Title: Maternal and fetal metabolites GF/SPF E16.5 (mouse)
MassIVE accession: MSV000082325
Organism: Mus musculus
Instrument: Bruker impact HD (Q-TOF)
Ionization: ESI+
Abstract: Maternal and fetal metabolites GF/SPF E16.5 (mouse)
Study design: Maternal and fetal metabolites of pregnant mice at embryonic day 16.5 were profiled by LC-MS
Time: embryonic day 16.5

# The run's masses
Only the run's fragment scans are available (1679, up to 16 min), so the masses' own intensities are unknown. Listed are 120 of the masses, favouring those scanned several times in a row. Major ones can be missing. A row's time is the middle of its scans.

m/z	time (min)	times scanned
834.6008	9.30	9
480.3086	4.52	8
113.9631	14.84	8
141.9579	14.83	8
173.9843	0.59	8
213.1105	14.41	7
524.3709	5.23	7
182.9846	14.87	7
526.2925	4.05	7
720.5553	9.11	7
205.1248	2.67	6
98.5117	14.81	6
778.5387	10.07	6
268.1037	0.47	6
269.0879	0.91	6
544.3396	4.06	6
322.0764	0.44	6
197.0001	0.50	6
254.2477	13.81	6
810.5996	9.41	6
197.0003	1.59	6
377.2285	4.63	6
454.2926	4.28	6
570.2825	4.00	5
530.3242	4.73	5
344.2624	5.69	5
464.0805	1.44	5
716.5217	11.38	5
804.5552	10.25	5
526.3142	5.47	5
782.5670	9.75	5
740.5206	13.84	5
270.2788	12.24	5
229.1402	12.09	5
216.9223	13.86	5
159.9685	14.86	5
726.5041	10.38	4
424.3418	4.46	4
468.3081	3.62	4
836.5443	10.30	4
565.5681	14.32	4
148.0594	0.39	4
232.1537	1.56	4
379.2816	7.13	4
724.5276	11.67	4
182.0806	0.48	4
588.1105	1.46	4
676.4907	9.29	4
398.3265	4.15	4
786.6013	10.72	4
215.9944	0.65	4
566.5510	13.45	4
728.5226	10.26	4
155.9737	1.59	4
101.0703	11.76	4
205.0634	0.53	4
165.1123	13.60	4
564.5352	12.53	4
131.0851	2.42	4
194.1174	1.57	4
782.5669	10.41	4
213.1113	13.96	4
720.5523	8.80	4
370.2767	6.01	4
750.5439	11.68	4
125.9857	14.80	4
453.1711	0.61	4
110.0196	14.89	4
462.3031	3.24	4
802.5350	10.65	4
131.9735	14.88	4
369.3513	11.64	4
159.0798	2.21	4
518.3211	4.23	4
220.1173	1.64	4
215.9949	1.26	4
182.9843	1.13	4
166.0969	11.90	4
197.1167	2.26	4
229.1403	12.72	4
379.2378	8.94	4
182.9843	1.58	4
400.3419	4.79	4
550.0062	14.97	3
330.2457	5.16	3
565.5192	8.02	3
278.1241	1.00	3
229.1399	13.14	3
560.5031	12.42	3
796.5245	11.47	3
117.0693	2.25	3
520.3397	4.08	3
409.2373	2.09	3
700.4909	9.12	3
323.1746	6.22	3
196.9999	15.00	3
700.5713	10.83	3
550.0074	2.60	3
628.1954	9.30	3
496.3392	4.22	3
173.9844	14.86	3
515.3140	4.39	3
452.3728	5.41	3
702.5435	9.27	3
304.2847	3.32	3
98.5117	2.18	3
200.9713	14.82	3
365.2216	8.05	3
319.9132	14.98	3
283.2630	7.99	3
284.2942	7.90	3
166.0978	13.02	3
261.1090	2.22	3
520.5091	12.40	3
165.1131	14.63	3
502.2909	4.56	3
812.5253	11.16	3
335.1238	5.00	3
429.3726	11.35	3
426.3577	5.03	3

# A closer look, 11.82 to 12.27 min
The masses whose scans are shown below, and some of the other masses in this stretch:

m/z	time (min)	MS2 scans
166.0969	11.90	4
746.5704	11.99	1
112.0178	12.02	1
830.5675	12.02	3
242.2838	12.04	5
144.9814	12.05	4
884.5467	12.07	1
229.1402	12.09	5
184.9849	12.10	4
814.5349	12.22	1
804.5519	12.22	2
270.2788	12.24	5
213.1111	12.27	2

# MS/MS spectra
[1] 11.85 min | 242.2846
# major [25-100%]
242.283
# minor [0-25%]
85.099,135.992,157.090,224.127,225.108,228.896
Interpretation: Ion formula probably C16H36N+. This scan alone may not settle the call.

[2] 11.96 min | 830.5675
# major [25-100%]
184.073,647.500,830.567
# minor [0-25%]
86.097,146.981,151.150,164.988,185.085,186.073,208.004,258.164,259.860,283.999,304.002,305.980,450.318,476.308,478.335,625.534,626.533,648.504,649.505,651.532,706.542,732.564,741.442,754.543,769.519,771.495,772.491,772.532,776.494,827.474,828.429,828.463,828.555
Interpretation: Likely the lipid PC 40:8 (C48H80NO8P, [M+H]+). Estimated probability 0.74.
Peak assignments:
  86.097: C5H12N+
  184.073: C5H15NO4P+
  625.534: C45H69O+
  732.564: C44H79NO5P+
  771.495: C45H72O8P+
  830.567: C48H81NO8P+ precursor

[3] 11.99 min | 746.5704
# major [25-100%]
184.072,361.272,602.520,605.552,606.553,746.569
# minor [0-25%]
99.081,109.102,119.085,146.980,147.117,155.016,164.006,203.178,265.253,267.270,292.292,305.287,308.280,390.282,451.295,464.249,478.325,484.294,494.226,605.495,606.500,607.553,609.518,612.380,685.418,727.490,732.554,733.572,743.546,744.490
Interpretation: Ion formula C41H81NO8P+; adduct and structure open. Estimated probability 0.94. Class: Glycerophospholipids.
Peak assignments:
  109.102: C8H13+
  119.085: C9H11+
  147.117: C11H15+
  184.072: C5H15NO4P+
  203.178: C15H23+
  361.272: C23H37O3+
  609.518: C34H74O6P+
  746.569: C41H81NO8P+ precursor

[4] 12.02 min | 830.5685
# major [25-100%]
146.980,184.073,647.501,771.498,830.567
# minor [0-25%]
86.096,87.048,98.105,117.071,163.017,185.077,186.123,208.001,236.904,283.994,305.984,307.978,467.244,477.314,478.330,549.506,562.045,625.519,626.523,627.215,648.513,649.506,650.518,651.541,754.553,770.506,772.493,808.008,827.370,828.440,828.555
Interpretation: Likely the lipid PC 40:8 (C48H80NO8P, [M+H]+).

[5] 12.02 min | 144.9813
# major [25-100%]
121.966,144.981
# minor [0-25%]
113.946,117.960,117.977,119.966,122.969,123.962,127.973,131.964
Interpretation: Reads as inorganic or metal-containing ion. Estimated probability 0.80.

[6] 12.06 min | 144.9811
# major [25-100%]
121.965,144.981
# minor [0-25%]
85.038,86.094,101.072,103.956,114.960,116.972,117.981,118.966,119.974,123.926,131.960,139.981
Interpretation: Reads as inorganic or metal-containing ion. Estimated probability 0.80.

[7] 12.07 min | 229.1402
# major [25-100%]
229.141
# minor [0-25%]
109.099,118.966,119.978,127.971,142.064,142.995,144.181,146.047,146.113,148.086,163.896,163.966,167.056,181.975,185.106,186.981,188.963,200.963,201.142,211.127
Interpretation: Fragments with one fitting formula: 148.086 C8H10N3+. Formula: undetermined. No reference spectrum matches.

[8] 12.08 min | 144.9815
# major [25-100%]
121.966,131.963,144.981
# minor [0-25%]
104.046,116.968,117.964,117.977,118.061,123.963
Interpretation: Reads as inorganic or metal-containing ion. Estimated probability 0.80.

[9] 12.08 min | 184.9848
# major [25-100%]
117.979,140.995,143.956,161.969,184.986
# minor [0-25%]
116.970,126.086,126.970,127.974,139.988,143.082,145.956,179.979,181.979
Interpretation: Reads as inorganic or metal-containing ion. Estimated probability 0.80.

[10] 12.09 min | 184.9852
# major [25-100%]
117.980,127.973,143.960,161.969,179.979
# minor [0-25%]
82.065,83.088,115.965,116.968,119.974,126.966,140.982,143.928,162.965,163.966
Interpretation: Reads as inorganic or metal-containing ion. Estimated probability 0.80.

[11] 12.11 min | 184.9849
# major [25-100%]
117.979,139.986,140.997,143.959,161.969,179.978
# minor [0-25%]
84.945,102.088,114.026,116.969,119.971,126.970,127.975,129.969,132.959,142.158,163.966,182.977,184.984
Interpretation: Reads as inorganic or metal-containing ion. Estimated probability 0.80.

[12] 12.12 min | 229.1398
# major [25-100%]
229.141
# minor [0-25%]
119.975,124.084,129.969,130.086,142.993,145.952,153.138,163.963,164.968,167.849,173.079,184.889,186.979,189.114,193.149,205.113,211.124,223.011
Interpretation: Formula: undetermined. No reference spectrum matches.

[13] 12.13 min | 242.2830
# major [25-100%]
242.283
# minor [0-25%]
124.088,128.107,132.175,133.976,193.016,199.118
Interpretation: Ion formula probably C16H36N+. This scan alone may not settle the call.

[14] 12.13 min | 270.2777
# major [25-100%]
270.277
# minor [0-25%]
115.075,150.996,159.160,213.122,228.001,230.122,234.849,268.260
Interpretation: Ion formula probably C17H36NO+. This scan alone may not settle the call.

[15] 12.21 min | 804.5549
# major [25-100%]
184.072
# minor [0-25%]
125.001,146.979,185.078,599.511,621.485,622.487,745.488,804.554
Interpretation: Lipid PC 38:7 (C46H78NO8P, [M+H]+); chains and positions are not fixed. Estimated probability 0.94.
Peak assignments:
  184.072: C5H15NO4P+
  804.554: C46H79NO8P+ precursor

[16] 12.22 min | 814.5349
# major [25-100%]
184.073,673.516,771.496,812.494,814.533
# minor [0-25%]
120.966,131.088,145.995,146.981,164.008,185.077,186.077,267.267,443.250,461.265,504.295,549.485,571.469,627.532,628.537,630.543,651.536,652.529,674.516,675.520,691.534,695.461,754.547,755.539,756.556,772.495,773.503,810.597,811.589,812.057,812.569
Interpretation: Ion formula probably C45H78NNaO8P+.

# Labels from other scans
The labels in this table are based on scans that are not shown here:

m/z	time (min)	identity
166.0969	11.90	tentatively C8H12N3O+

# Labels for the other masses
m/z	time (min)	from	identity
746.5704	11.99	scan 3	C41H81NO8P+
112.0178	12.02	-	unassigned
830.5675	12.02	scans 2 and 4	likely PC 40:8, C48H80NO8P [M+H]+
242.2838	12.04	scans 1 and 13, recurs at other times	tentatively C16H36N+ (perhaps background, or a peak's tail)
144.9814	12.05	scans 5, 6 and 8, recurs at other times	probably an inorganic or metal-containing ion (perhaps background, or a peak's tail)
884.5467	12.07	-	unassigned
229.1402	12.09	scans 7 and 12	unassigned
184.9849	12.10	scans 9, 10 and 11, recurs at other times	probably an inorganic or metal-containing ion (perhaps background, or a peak's tail)
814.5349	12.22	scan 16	tentatively C45H78NNaO8P+
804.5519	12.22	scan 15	PC 38:7, C46H78NO8P [M+H]+
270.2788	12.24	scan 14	tentatively C17H36NO+
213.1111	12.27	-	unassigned